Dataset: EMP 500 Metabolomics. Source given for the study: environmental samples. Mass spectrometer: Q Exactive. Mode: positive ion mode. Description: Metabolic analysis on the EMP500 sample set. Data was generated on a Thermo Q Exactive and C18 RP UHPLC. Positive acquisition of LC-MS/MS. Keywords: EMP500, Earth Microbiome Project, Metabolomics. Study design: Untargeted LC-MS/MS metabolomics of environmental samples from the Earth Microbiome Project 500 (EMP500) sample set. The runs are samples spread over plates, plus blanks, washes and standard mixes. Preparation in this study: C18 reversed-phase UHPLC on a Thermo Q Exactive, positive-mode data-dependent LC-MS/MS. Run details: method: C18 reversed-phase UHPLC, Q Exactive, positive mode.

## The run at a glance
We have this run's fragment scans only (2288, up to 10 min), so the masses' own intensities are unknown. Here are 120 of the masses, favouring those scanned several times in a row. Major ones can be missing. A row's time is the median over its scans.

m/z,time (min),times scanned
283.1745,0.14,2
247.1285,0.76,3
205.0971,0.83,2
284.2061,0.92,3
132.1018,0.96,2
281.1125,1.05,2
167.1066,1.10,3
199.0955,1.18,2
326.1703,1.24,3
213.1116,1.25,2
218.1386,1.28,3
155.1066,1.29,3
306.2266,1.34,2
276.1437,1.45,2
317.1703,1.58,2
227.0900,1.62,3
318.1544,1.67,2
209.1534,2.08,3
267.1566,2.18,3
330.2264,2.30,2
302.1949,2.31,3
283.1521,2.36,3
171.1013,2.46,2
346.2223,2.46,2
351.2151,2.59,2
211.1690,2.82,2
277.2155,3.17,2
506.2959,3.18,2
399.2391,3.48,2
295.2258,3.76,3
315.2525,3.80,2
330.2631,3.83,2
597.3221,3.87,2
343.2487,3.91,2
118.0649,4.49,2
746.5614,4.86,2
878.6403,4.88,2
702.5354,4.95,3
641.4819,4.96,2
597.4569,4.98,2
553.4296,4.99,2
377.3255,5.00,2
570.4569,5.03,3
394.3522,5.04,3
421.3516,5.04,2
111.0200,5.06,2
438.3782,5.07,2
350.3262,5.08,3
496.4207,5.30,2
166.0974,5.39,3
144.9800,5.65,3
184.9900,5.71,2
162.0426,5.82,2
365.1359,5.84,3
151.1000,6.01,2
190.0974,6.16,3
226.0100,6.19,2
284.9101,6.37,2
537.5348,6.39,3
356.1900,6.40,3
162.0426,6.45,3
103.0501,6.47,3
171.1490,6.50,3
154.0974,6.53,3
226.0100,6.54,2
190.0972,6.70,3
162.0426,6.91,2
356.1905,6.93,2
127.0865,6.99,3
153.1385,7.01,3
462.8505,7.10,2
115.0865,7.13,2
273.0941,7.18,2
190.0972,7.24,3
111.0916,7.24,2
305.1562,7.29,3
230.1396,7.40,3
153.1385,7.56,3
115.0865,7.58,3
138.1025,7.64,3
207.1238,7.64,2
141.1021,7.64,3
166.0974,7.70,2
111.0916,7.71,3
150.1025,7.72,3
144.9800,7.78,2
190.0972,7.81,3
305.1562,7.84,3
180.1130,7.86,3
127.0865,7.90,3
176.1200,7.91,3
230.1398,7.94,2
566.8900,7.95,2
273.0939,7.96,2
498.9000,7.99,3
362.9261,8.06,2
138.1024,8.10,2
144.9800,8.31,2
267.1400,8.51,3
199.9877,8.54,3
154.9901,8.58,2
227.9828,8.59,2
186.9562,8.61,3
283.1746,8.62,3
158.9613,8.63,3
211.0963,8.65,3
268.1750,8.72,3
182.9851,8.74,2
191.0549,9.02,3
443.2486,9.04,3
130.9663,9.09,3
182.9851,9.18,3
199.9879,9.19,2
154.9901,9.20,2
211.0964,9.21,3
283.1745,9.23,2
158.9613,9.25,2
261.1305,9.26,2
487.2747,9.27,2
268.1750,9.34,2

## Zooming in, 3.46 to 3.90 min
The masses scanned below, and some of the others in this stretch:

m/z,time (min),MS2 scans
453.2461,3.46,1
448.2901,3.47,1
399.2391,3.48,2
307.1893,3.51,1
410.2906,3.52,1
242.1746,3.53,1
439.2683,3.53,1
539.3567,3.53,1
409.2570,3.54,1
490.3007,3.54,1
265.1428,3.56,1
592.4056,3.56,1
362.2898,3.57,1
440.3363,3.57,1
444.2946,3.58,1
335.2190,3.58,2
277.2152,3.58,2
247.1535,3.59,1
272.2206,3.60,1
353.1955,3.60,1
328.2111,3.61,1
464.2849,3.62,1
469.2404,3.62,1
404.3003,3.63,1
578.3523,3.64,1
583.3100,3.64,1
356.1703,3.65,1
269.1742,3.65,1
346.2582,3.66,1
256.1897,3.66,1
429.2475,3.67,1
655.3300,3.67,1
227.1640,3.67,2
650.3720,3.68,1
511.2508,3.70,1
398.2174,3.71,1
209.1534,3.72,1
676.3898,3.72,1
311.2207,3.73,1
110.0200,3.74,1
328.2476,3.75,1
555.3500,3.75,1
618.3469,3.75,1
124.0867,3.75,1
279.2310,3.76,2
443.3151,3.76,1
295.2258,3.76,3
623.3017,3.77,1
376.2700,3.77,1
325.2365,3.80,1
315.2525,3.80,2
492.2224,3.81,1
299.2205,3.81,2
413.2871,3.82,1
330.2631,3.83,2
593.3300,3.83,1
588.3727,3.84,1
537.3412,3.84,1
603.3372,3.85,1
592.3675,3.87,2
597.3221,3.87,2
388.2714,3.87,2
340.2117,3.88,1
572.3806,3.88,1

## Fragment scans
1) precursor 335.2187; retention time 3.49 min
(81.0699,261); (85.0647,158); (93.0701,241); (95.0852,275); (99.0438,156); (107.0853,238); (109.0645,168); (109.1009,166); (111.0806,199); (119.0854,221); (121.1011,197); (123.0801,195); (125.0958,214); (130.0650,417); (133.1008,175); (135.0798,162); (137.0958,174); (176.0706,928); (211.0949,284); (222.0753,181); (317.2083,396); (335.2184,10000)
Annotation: Ion C18H32NaO4+, likely [M+Na]+ of C18H32O4; structure open. A better scan would help confirm this.
Peaks: 335.2184 = precursor; 317.2083 = C18H30NaO3+ (H2O lost); 211.0949 = C9H16NaO4+; 137.0958 = C9H13O+; 135.0798 = C9H11O+; 133.1008 = C10H13+; 125.0958 = C8H13O+; 123.0801 = C8H11O+; 121.1011 = C9H13+; 119.0854 = C9H11+; 111.0806 = C7H11O+; 109.1009 = C8H13+; 109.0645 = C7H9O+; 107.0853 = C8H11+; 99.0438 = C5H7O2+; 95.0852 = C7H11+; 93.0701 = C7H9+; 85.0647 = C5H9O+; 81.0699 = C6H9+

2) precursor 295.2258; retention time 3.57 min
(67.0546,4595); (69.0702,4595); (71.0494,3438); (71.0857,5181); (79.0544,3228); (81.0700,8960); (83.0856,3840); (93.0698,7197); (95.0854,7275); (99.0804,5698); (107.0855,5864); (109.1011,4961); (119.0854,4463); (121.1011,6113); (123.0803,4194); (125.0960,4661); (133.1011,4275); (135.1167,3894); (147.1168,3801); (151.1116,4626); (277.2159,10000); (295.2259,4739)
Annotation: Ion formula C18H31O3+; adduct and structure open.
Peaks: 295.2259 = precursor; 277.2159 = C18H29O2+ (H2O lost); 151.1116 = C10H15O+; 147.1168 = C11H15+; 135.1167 = C10H15+; 133.1011 = C10H13+; 125.0960 = C8H13O+; 123.0803 = C8H11O+; 121.1011 = C9H13+; 119.0854 = C9H11+; 109.1011 = C8H13+; 107.0855 = C8H11+; 99.0804 = C6H11O+; 95.0854 = C7H11+; 93.0698 = C7H9+; 83.0856 = C6H11+; 81.0700 = C6H9+; 79.0544 = C6H7+; 71.0857 = C5H11+; 71.0494 = C4H7O+; 69.0702 = C5H9+; 67.0546 = C5H7+

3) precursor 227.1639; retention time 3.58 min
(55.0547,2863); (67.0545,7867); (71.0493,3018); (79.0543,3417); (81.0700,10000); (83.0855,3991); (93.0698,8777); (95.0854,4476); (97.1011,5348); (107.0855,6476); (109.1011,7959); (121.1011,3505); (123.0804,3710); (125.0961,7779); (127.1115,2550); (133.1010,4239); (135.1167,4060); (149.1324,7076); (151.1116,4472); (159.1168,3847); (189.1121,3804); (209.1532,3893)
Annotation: Ion formula C13H23O3+; adduct and structure open.
Peaks: 209.1532 = C13H21O2+ (H2O lost); 159.1168 = C12H15+; 151.1116 = C10H15O+ (C3H8O2 lost); 149.1324 = C11H17+ (C2H6O3 lost); 135.1167 = C10H15+ (C3H8O3 lost); 133.1010 = C10H13+; 127.1115 = C8H15O+; 125.0961 = C8H13O+; 123.0804 = C8H11O+; 121.1011 = C9H13+; 109.1011 = C8H13+; 107.0855 = C8H11+; 97.1011 = C7H13+; 95.0854 = C7H11+; 93.0698 = C7H9+; 83.0855 = C6H11+; 81.0700 = C6H9+; 79.0543 = C6H7+; 71.0493 = C4H7O+; 67.0545 = C5H7+; 55.0547 = C4H7+

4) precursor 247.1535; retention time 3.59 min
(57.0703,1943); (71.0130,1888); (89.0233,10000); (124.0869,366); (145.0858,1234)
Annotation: Tentatively dibutyl (s)-malate, CCCCOC(=O)CC(O)C(=O)OCCCC (C12H22O5, [M+H]+). Likely class: Hydroxy acids and derivatives.
Peaks: 145.0858 = C7H13O3+; 89.0233 = C3H5O3+; 71.0130 = C3H3O2+; 57.0703 = C4H9+
Candidates for C12H22O5 [M+H]+, with the chance of each: dibutyl (s)-malate, CCCCOC(=O)CC(O)C(=O)OCCCC (0.67); not listed (0.33)

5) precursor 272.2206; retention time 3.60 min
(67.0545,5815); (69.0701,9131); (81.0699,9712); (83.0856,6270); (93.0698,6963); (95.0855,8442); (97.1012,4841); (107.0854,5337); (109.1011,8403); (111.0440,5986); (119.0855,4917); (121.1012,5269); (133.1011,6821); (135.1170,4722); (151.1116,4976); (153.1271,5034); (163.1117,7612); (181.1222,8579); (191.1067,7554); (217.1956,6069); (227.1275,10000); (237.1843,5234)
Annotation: Ion C15H30NO3+, likely [M+NH4]+ of C15H26O3; structure open. A better scan would help confirm this.
Peaks: 237.1843 = C15H25O2+ (H2O + NH3 lost); 153.1271 = C10H17O+; 135.1170 = C10H15+; 133.1011 = C10H13+; 121.1012 = C9H13+; 119.0855 = C9H11+; 111.0440 = C6H7O2+; 109.1011 = C8H13+; 107.0854 = C8H11+; 97.1012 = C7H13+; 95.0855 = C7H11+; 93.0698 = C7H9+; 83.0856 = C6H11+; 81.0699 = C6H9+; 69.0701 = C5H9+; 67.0545 = C5H7+

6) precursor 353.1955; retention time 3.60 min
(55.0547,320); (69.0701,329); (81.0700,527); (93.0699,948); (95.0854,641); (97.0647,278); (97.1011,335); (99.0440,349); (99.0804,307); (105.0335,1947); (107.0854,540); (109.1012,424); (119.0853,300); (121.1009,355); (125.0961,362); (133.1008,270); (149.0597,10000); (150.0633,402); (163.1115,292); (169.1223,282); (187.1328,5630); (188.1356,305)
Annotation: Ion C19H29O6+, likely [M+H]+ of C19H28O6; structure open.
Peaks: 187.1328 = C10H19O3+; 149.0597 = C9H9O2+; 109.1012 = C8H13+; 107.0854 = C8H11+; 105.0335 = C7H5O+; 95.0854 = C7H11+; 93.0699 = C7H9+; 81.0700 = C6H9+

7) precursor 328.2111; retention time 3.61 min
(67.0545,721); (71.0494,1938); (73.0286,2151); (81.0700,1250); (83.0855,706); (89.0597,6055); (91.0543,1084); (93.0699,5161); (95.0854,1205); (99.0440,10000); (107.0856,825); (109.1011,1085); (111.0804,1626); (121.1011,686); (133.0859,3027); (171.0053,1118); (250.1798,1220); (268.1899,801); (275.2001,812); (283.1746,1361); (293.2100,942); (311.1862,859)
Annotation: Ion formula C17H30NO5+; adduct and structure open.
Peaks: 311.1862 = C17H27O5+ (NH3 lost); 268.1899 = C15H26NO3+ (C2H4O2 lost); 250.1798 = C15H24NO2+ (C2H6O3 lost); 121.1011 = C9H13+; 111.0804 = C7H11O+; 109.1011 = C8H13+; 107.0856 = C8H11+; 99.0440 = C5H7O2+; 95.0854 = C7H11+; 93.0699 = C7H9+; 91.0543 = C7H7+; 83.0855 = C6H11+; 81.0700 = C6H9+; 73.0286 = C3H5O2+; 71.0494 = C4H7O+; 67.0545 = C5H7+

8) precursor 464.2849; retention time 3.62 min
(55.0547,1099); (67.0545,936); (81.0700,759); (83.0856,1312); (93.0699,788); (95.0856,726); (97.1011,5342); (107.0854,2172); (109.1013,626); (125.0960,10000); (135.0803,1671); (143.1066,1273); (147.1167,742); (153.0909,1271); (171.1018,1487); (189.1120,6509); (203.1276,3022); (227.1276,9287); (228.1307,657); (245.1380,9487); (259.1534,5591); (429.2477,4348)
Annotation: Ion C22H42NO9+, likely [M+NH4]+ of C22H38O9; structure open.
Peaks: 429.2477 = C22H37O8+ (H2O + NH3 lost); 259.1534 = C13H23O5+; 245.1380 = C12H21O5+; 227.1276 = C12H19O4+; 203.1276 = C10H19O4+; 189.1120 = C9H17O4+; 171.1018 = C9H15O3+; 153.0909 = C9H13O2+; 147.1167 = C11H15+; 143.1066 = C8H15O2+; 135.0803 = C9H11O+; 125.0960 = C8H13O+; 109.1013 = C8H13+; 107.0854 = C8H11+; 97.1011 = C7H13+; 95.0856 = C7H11+; 93.0699 = C7H9+; 83.0856 = C6H11+; 81.0700 = C6H9+; 67.0545 = C5H7+; 55.0547 = C4H7+
Candidates for C22H38O9 [M+NH4]+, with the chance of each: COC(=O)CCCCCCCC(=O)OCC(O)COC(=O)CCCCCCCC(=O)O (in silico) (0.05); COC(=O)CCCCCCCC(=O)OC(CO)COC(=O)CCCCCCCC(=O)O (in silico) (0.04); COC(=O)CCCCCCCC(=O)OCC(CO)OC(=O)CCCCCCCC(=O)O (in silico) (0.04); not listed (0.87)

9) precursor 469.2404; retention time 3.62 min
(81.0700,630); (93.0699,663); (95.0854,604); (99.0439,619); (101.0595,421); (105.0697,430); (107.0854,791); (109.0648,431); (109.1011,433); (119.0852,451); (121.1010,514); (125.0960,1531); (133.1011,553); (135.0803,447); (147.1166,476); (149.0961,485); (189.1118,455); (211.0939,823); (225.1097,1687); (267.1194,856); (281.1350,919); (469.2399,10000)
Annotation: Appears at about the same time as scan 8, and the two masses fit one molecule, C22H38O9, as [M+NH4]+ there and [M+Na]+ here. That would make the ion C22H38NaO9+.
Peaks: 469.2399 = precursor; 281.1350 = C13H22NaO5+; 267.1194 = C12H20NaO5+; 225.1097 = C10H18NaO4+; 211.0939 = C9H16NaO4+; 189.1118 = C9H17O4+; 149.0961 = C10H13O+; 147.1166 = C11H15+; 135.0803 = C9H11O+; 133.1011 = C10H13+; 125.0960 = C8H13O+; 121.1010 = C9H13+; 119.0852 = C9H11+; 109.1011 = C8H13+; 109.0648 = C7H9O+; 107.0854 = C8H11+; 105.0697 = C8H9+; 101.0595 = C5H9O2+; 99.0439 = C5H7O2+; 95.0854 = C7H11+; 93.0699 = C7H9+; 81.0700 = C6H9+

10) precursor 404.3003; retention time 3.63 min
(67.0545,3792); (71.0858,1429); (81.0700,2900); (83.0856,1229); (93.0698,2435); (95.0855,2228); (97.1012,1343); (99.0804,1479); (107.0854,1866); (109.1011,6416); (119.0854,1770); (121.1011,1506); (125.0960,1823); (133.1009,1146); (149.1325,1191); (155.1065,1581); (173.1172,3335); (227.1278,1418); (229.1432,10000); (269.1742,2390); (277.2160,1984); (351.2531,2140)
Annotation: Ion C21H42NO6+, likely [M+NH4]+ of C21H38O6; structure open.
Peaks: 351.2531 = C21H35O4+ (2 H2O + NH3 lost); 277.2160 = C18H29O2+; 229.1432 = C12H21O4+; 173.1172 = C9H17O3+; 155.1065 = C9H15O2+; 149.1325 = C11H17+; 133.1009 = C10H13+; 125.0960 = C8H13O+; 121.1011 = C9H13+; 119.0854 = C9H11+; 109.1011 = C8H13+; 107.0854 = C8H11+; 99.0804 = C6H11O+; 97.1012 = C7H13+; 95.0855 = C7H11+; 93.0698 = C7H9+; 83.0856 = C6H11+; 81.0700 = C6H9+; 71.0858 = C5H11+; 67.0545 = C5H7+

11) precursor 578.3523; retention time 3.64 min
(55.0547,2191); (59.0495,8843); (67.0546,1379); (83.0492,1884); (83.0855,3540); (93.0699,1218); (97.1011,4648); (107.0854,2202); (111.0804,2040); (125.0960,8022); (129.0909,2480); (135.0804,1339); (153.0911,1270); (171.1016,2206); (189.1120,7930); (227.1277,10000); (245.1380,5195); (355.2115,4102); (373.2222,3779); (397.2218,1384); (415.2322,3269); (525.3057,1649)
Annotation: Best ion formula, uncertain: C28H52NO11+.
Peaks: 525.3057 = C28H45O9+ (2 H2O + NH3 lost); 415.2322 = C21H35O8+; 373.2222 = C19H33O7+; 355.2115 = C19H31O6+; 245.1380 = C12H21O5+; 227.1277 = C12H19O4+; 189.1120 = C9H17O4+; 171.1016 = C9H15O3+; 153.0911 = C9H13O2+; 135.0804 = C9H11O+; 129.0909 = C7H13O2+; 125.0960 = C8H13O+; 111.0804 = C7H11O+; 107.0854 = C8H11+; 97.1011 = C7H13+; 93.0699 = C7H9+; 83.0855 = C6H11+; 83.0492 = C5H7O+; 67.0546 = C5H7+; 59.0495 = C3H7O+; 55.0547 = C4H7+

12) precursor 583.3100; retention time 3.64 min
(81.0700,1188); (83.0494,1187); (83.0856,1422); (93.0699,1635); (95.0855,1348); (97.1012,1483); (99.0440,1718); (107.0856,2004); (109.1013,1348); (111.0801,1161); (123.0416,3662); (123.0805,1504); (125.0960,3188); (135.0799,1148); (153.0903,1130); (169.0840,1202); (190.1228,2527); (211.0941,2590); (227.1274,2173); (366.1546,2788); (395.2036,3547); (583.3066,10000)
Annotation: Best ion formula, uncertain: C28H48NaO11+.
Peaks: 583.3066 = precursor; 395.2036 = C19H32NaO7+; 227.1274 = C12H19O4+; 211.0941 = C9H16NaO4+; 169.0840 = C7H14NaO3+; 153.0903 = C9H13O2+; 135.0799 = C9H11O+; 125.0960 = C8H13O+; 123.0805 = C8H11O+; 123.0416 = C5H8NaO2+; 111.0801 = C7H11O+; 109.1013 = C8H13+; 107.0856 = C8H11+; 99.0440 = C5H7O2+; 97.1012 = C7H13+; 95.0855 = C7H11+; 93.0699 = C7H9+; 83.0856 = C6H11+; 83.0494 = C5H7O+; 81.0700 = C6H9+

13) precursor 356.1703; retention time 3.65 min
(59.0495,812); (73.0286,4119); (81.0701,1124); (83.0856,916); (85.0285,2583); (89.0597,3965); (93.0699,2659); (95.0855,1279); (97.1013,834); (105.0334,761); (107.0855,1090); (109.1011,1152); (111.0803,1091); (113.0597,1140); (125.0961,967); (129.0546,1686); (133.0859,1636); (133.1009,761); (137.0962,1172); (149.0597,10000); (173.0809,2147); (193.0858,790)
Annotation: Ion C17H26NO7+, likely [M+NH4]+ of C17H22O7; structure open. Likely class: Benzene and substituted derivatives.
Peaks: 193.0858 = C11H13O3+; 173.0809 = C8H13O4+; 149.0597 = C9H9O2+; 137.0962 = C9H13O+; 133.1009 = C10H13+; 133.0859 = C6H13O3+; 129.0546 = C6H9O3+; 125.0961 = C8H13O+; 113.0597 = C6H9O2+; 111.0803 = C7H11O+; 109.1011 = C8H13+; 107.0855 = C8H11+; 105.0334 = C7H5O+; 97.1013 = C7H13+; 95.0855 = C7H11+; 93.0699 = C7H9+; 89.0597 = C4H9O2+; 85.0285 = C4H5O2+; 83.0856 = C6H11+; 81.0701 = C6H9+; 73.0286 = C3H5O2+; 59.0495 = C3H7O+

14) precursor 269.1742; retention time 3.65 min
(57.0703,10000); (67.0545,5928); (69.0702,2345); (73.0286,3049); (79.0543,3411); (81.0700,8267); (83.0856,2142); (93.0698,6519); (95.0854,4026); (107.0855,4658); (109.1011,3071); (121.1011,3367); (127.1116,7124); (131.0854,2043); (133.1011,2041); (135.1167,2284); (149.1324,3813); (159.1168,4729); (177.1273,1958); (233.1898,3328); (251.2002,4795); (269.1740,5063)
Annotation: Ion formula C15H25O4+; adduct and structure open.
Peaks: 269.1740 = precursor; 177.1273 = C12H17O+ (C3H8O3 lost); 159.1168 = C12H15+; 149.1324 = C11H17+; 135.1167 = C10H15+; 133.1011 = C10H13+; 131.0854 = C10H11+; 127.1116 = C8H15O+; 121.1011 = C9H13+; 109.1011 = C8H13+; 107.0855 = C8H11+; 95.0854 = C7H11+; 93.0698 = C7H9+; 83.0856 = C6H11+; 81.0700 = C6H9+; 79.0543 = C6H7+; 73.0286 = C3H5O2+; 69.0702 = C5H9+; 67.0545 = C5H7+; 57.0703 = C4H9+

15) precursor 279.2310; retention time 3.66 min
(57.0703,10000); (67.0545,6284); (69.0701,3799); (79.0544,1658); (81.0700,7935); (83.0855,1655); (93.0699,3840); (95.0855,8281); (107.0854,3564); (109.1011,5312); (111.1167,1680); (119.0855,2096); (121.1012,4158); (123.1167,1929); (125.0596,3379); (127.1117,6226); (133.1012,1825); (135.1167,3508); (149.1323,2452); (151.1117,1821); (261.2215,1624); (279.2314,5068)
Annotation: Ion formula C18H31O2+; adduct and structure open.
Peaks: 279.2314 = precursor; 261.2215 = C18H29O+ (H2O lost); 151.1117 = C10H15O+; 149.1323 = C11H17+; 135.1167 = C10H15+; 133.1012 = C10H13+; 127.1117 = C8H15O+; 125.0596 = C7H9O2+; 123.1167 = C9H15+; 121.1012 = C9H13+; 119.0855 = C9H11+; 111.1167 = C8H15+; 109.1011 = C8H13+; 107.0854 = C8H11+; 95.0855 = C7H11+; 93.0699 = C7H9+; 83.0855 = C6H11+; 81.0700 = C6H9+; 79.0544 = C6H7+; 69.0701 = C5H9+; 67.0545 = C5H7+; 57.0703 = C4H9+

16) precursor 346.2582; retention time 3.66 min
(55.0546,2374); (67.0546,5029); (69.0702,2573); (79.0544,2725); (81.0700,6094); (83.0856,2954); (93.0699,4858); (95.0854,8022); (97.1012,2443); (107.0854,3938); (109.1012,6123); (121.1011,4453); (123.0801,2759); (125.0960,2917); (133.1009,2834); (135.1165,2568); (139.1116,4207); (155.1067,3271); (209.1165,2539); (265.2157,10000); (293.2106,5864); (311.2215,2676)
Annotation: Ion C18H36NO5+, likely [M+NH4]+ of C18H32O5; structure open.
Peaks: 311.2215 = C18H31O4+ (H2O + NH3 lost); 293.2106 = C18H29O3+ (2 H2O + NH3 lost); 265.2157 = C17H29O2+; 155.1067 = C9H15O2+; 139.1116 = C9H15O+; 135.1165 = C10H15+; 133.1009 = C10H13+; 125.0960 = C8H13O+; 123.0801 = C8H11O+; 121.1011 = C9H13+; 109.1012 = C8H13+; 107.0854 = C8H11+; 97.1012 = C7H13+; 95.0854 = C7H11+; 93.0699 = C7H9+; 83.0856 = C6H11+; 81.0700 = C6H9+; 79.0544 = C6H7+; 69.0702 = C5H9+; 67.0546 = C5H7+; 55.0546 = C4H7+

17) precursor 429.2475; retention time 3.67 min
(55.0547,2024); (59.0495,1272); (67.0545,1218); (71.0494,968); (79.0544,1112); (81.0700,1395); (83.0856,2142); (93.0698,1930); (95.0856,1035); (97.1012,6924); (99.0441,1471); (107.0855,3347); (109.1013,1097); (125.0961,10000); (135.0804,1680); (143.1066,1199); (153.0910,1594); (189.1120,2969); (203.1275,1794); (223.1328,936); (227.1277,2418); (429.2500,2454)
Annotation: Comes out with scan 8, and together they fit one molecule, C22H38O9, as [M+NH4]+ there and [M+H-H2O]+ here. The ion is then C22H37O8+.
Peaks: 429.2500 = precursor; 227.1277 = C12H19O4+; 223.1328 = C13H19O3+; 203.1275 = C10H19O4+; 189.1120 = C9H17O4+; 153.0910 = C9H13O2+; 143.1066 = C8H15O2+; 135.0804 = C9H11O+; 125.0961 = C8H13O+; 109.1013 = C8H13+; 107.0855 = C8H11+; 99.0441 = C5H7O2+; 97.1012 = C7H13+; 95.0856 = C7H11+; 93.0698 = C7H9+; 83.0856 = C6H11+; 81.0700 = C6H9+; 79.0544 = C6H7+; 71.0494 = C4H7O+; 67.0545 = C5H7+; 59.0495 = C3H7O+; 55.0547 = C4H7+

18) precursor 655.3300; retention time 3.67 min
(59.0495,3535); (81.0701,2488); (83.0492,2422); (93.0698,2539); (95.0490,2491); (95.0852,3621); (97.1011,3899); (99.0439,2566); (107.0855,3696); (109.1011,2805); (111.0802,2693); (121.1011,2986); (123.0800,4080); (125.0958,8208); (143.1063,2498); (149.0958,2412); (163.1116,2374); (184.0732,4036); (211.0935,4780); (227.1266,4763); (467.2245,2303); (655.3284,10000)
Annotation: Small ions: 163.1116 C11H15O+, 149.0958 C10H13O+, 143.1063 C8H15O2+, 125.0958 C8H13O+, 121.1011 C9H13+, 111.0802 C7H11O+, 109.1011 C8H13+, 107.0855 C8H11+, 99.0439 C5H7O2+, 97.1011 C7H13+, 95.0852 C7H11+, 95.0490 C6H7O+, 93.0698 C7H9+, 83.0492 C5H7O+, 81.0701 C6H9+, 59.0495 C3H7O+.

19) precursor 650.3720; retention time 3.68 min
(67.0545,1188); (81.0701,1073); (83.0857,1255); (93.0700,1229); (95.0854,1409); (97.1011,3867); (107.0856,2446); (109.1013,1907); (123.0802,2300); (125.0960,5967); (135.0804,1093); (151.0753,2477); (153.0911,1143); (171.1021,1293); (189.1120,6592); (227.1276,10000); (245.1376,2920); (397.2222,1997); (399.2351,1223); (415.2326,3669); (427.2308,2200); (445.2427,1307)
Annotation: Best ion formula, uncertain: C31H56NO13+.
Peaks: 445.2427 = C22H37O9+; 427.2308 = C22H35O8+; 415.2326 = C21H35O8+; 397.2222 = C21H33O7+; 245.1376 = C12H21O5+; 227.1276 = C12H19O4+; 189.1120 = C9H17O4+; 171.1021 = C9H15O3+; 153.0911 = C9H13O2+; 151.0753 = C9H11O2+; 135.0804 = C9H11O+; 125.0960 = C8H13O+; 123.0802 = C8H11O+; 109.1013 = C8H13+; 107.0856 = C8H11+; 97.1011 = C7H13+; 95.0854 = C7H11+; 93.0700 = C7H9+; 83.0857 = C6H11+; 81.0701 = C6H9+; 67.0545 = C5H7+

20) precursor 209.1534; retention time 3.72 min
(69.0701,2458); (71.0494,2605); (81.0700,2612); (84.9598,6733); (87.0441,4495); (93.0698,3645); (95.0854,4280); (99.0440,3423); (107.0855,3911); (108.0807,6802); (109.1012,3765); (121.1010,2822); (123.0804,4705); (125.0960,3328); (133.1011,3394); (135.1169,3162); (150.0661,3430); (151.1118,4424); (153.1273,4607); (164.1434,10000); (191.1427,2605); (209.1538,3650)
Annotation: Ion C13H21O2+, likely [M+H]+ of C13H20O2; structure open.
Peaks: 209.1538 = precursor; 191.1427 = C13H19O+ (H2O lost); 153.1273 = C10H17O+ (C3H4O lost); 151.1118 = C10H15O+ (C3H6O lost); 135.1169 = C10H15+ (C3H6O2 lost); 133.1011 = C10H13+ (C3H8O2 lost); 125.0960 = C8H13O+ (C5H8O lost); 123.0804 = C8H11O+ (C5H10O lost); 121.1010 = C9H13+ (C4H8O2 lost); 109.1012 = C8H13+; 107.0855 = C8H11+; 99.0440 = C5H7O2+; 95.0854 = C7H11+; 93.0698 = C7H9+; 87.0441 = C4H7O2+; 81.0700 = C6H9+; 71.0494 = C4H7O+; 69.0701 = C5H9+

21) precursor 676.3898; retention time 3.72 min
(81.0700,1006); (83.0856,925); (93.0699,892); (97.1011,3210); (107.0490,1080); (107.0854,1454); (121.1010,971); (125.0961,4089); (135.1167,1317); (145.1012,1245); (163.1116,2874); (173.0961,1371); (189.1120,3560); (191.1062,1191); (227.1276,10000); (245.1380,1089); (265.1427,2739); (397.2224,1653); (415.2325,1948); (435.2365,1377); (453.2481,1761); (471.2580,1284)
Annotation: Tentative formulas, best first: C33H58NO13+, score 0.64. The first would be C33H54O13 as [M+NH4]+. Under C33H58NO13+: assigned ions: 471.2580 C24H39O9+, 453.2481 C24H37O8+, 415.2325 C21H35O8+, 397.2224 C21H33O7+, 265.1427 C15H21O4+, 245.1380 C12H21O5+, 227.1276 C12H19O4+, 191.1062 C12H15O2+, 189.1120 C9H17O4+, 173.0961 C12H13O+, 163.1116 C11H15O+, 145.1012 C11H13+, 135.1167 C10H15+, 125.0961 C8H13O+, 121.1010 C9H13+, 107.0854 C8H11+, 107.0490 C7H7O+, 97.1011 C7H13+, 93.0699 C7H9+, 83.0856 C6H11+, 81.0700 C6H9+.

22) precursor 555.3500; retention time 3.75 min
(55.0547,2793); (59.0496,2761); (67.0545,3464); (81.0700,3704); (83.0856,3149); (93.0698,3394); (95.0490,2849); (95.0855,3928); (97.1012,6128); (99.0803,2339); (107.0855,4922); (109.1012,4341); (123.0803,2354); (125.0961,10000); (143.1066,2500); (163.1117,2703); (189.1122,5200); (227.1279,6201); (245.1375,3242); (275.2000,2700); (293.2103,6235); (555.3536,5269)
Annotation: Best ion formula, uncertain: C30H51O9+.
Peaks: 555.3536 = precursor; 293.2103 = C18H29O3+; 275.2000 = C18H27O2+; 245.1375 = C12H21O5+; 227.1279 = C12H19O4+; 189.1122 = C9H17O4+; 163.1117 = C11H15O+; 143.1066 = C8H15O2+; 125.0961 = C8H13O+; 123.0803 = C8H11O+; 109.1012 = C8H13+; 107.0855 = C8H11+; 99.0803 = C6H11O+; 97.1012 = C7H13+; 95.0855 = C7H11+; 95.0490 = C6H7O+; 93.0698 = C7H9+; 83.0856 = C6H11+; 81.0700 = C6H9+; 67.0545 = C5H7+; 59.0496 = C3H7O+; 55.0547 = C4H7+

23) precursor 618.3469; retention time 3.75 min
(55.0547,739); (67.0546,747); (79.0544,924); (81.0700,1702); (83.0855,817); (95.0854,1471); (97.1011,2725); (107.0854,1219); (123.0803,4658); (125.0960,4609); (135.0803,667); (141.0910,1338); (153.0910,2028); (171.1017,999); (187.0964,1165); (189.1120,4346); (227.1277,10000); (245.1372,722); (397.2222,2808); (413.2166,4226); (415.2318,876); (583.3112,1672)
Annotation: Best ion formula, uncertain: C30H52NO12+. This ion alone may not settle the call.
Peaks: 583.3112 = C30H47O11+ (H2O + NH3 lost); 415.2318 = C21H35O8+; 413.2166 = C21H33O8+; 397.2222 = C21H33O7+; 227.1277 = C12H19O4+; 189.1120 = C9H17O4+; 187.0964 = C9H15O4+; 171.1017 = C9H15O3+; 153.0910 = C9H13O2+; 141.0910 = C8H13O2+; 135.0803 = C9H11O+; 125.0960 = C8H13O+; 123.0803 = C8H11O+; 107.0854 = C8H11+; 97.1011 = C7H13+; 95.0854 = C7H11+; 83.0855 = C6H11+; 81.0700 = C6H9+; 79.0544 = C6H7+; 67.0546 = C5H7+; 55.0547 = C4H7+

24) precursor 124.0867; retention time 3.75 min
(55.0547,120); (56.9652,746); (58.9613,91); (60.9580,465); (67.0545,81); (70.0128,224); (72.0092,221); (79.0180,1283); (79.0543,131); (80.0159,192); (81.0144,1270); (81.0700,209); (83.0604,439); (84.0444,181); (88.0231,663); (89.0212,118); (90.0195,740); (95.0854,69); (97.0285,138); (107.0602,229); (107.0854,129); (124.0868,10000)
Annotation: Best ion formula, uncertain: C6H10N3+.

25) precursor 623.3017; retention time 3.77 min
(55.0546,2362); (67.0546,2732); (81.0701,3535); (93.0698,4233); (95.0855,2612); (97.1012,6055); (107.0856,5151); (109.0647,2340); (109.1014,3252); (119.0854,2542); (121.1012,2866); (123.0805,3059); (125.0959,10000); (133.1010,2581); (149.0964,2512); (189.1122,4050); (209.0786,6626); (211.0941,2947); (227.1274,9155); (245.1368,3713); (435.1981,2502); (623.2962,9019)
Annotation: Small ions: 149.0964 C10H13O+, 133.1010 C10H13+, 125.0959 C8H13O+, 123.0805 C8H11O+, 121.1012 C9H13+, 119.0854 C9H11+, 109.1014 C8H13+, 109.0647 C7H9O+, 107.0856 C8H11+, 97.1012 C7H13+, 95.0855 C7H11+, 93.0698 C7H9+, 81.0701 C6H9+, 67.0546 C5H7+, 55.0546 C4H7+. Tentative formulas, best first: C30H48NaO12+, score 0.16.

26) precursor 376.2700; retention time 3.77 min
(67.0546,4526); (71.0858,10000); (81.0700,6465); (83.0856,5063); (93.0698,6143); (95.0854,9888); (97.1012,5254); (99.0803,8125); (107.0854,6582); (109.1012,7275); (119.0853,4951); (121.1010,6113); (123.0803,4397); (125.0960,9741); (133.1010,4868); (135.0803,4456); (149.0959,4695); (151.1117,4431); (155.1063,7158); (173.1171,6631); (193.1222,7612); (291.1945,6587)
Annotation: Best ion formula, uncertain: C19H38NO6+. This ion alone may not settle the call.
Peaks: 291.1945 = C18H27O3+; 193.1222 = C12H17O2+; 173.1171 = C9H17O3+; 155.1063 = C9H15O2+; 151.1117 = C10H15O+; 149.0959 = C10H13O+; 135.0803 = C9H11O+; 133.1010 = C10H13+; 125.0960 = C8H13O+; 123.0803 = C8H11O+; 121.1010 = C9H13+; 119.0853 = C9H11+; 109.1012 = C8H13+; 107.0854 = C8H11+; 99.0803 = C6H11O+; 97.1012 = C7H13+; 95.0854 = C7H11+; 93.0698 = C7H9+; 83.0856 = C6H11+; 81.0700 = C6H9+; 71.0858 = C5H11+; 67.0546 = C5H7+

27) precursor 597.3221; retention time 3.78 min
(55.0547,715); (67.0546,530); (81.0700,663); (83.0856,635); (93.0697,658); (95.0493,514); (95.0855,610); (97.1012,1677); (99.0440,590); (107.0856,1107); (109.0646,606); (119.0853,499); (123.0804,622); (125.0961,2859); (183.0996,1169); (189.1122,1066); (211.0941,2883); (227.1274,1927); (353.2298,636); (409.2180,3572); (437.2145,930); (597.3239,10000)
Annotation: Best ion formula, uncertain: C29H50NaO11+.
Peaks: 597.3239 = precursor; 437.2145 = C21H34NaO8+; 409.2180 = C20H34NaO7+; 353.2298 = C18H34NaO5+; 227.1274 = C12H19O4+; 211.0941 = C9H16NaO4+; 189.1122 = C9H17O4+; 183.0996 = C8H16NaO3+; 125.0961 = C8H13O+; 123.0804 = C8H11O+; 119.0853 = C9H11+; 109.0646 = C7H9O+; 107.0856 = C8H11+; 99.0440 = C5H7O2+; 97.1012 = C7H13+; 95.0855 = C7H11+; 95.0493 = C6H7O+; 93.0697 = C7H9+; 83.0856 = C6H11+; 81.0700 = C6H9+; 67.0546 = C5H7+; 55.0547 = C4H7+

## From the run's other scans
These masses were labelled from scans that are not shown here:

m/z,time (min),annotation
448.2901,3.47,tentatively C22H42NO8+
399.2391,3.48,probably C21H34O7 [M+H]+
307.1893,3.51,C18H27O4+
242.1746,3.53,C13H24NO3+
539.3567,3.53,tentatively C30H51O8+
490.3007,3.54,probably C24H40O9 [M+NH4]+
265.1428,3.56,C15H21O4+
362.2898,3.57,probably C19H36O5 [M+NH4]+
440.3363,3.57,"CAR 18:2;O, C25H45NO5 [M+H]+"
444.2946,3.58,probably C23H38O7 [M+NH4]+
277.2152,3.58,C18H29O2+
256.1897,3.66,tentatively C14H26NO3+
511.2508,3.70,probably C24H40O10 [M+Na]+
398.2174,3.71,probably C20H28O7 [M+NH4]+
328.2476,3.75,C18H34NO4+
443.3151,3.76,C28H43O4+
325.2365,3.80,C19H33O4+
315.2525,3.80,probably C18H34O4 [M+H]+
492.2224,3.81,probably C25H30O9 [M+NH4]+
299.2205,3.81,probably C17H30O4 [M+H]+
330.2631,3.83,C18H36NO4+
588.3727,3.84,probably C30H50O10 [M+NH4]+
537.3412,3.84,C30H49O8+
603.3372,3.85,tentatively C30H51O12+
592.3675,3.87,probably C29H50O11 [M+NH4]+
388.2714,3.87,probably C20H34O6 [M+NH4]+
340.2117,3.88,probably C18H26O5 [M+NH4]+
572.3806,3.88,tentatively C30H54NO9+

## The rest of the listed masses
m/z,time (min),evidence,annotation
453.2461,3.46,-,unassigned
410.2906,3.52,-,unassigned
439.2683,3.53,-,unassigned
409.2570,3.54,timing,probably [M+H-H2O]+ of the molecule that gives 444.2946 (C23H38O7)
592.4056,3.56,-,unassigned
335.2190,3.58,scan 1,probably C18H32O4 [M+Na]+
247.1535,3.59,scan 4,"tentatively dibutyl (s)-malate, C12H22O5 [M+H]+, usually a lab contaminant"
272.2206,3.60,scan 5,probably C15H26O3 [M+NH4]+
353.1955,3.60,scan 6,probably C19H28O6 [M+H]+
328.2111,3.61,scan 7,C17H30NO5+
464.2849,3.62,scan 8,probably C22H38O9 [M+NH4]+
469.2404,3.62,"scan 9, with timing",probably [M+Na]+ of the molecule that gives 464.2849 (C22H38O9)
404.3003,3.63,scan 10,probably C21H38O6 [M+NH4]+
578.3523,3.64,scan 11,tentatively C28H52NO11+
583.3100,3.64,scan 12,tentatively C28H48NaO11+
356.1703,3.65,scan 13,probably C17H22O7 [M+NH4]+
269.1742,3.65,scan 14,C15H25O4+
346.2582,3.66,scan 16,probably C18H32O5 [M+NH4]+
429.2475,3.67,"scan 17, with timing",probably [M+H-H2O]+ of the molecule that gives 464.2849 (C22H38O9)
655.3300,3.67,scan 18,unassigned
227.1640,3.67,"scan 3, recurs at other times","C13H23O3+ (perhaps background, or a peak's tail)"
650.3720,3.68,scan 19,tentatively C31H56NO13+
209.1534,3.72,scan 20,probably C13H20O2 [M+H]+
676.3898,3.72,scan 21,unassigned
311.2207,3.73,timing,probably [M+H-H2O]+ of the molecule that gives 346.2582 (C18H32O5)
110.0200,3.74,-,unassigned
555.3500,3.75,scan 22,tentatively C30H51O9+
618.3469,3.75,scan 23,tentatively C30H52NO12+
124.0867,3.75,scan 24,tentatively C6H10N3+
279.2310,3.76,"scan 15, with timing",probably [M+H-2H2O]+ of the molecule that gives 315.2525 (C18H34O4)
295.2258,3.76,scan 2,C18H31O3+
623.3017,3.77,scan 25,unassigned
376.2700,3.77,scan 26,tentatively C19H38NO6+
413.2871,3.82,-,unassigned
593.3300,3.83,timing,probably [M+Na]+ of the molecule that gives 588.3727 (C30H50O10)
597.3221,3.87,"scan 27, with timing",probably [M+Na]+ of the molecule that gives 592.3675 (C29H50O11)

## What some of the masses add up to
- At 3.58 min, 2 masses probably come from one molecule, C23H38O7: 444.2946 [M+NH4]+ and 409.2570 [M+H-H2O]+.
- At 3.62 min, 3 masses probably come from one molecule, C22H38O9: 464.2849 [M+NH4]+, 469.2404 [M+Na]+ and 429.2475 [M+H-H2O]+.
- At 3.66 min, 2 masses probably come from one molecule, C18H32O5: 346.2582 [M+NH4]+ and 311.2207 [M+H-H2O]+.
- At 3.80 min, 2 masses probably come from one molecule, C18H34O4: 315.2525 [M+H]+ and 279.2310 [M+H-2H2O]+.
- At 3.84 min, 2 masses probably come from one molecule, C30H50O10: 588.3727 [M+NH4]+ and 593.3300 [M+Na]+.
- At 3.87 min, 2 masses probably come from one molecule, C29H50O11: 592.3675 [M+NH4]+ and 597.3221 [M+Na]+.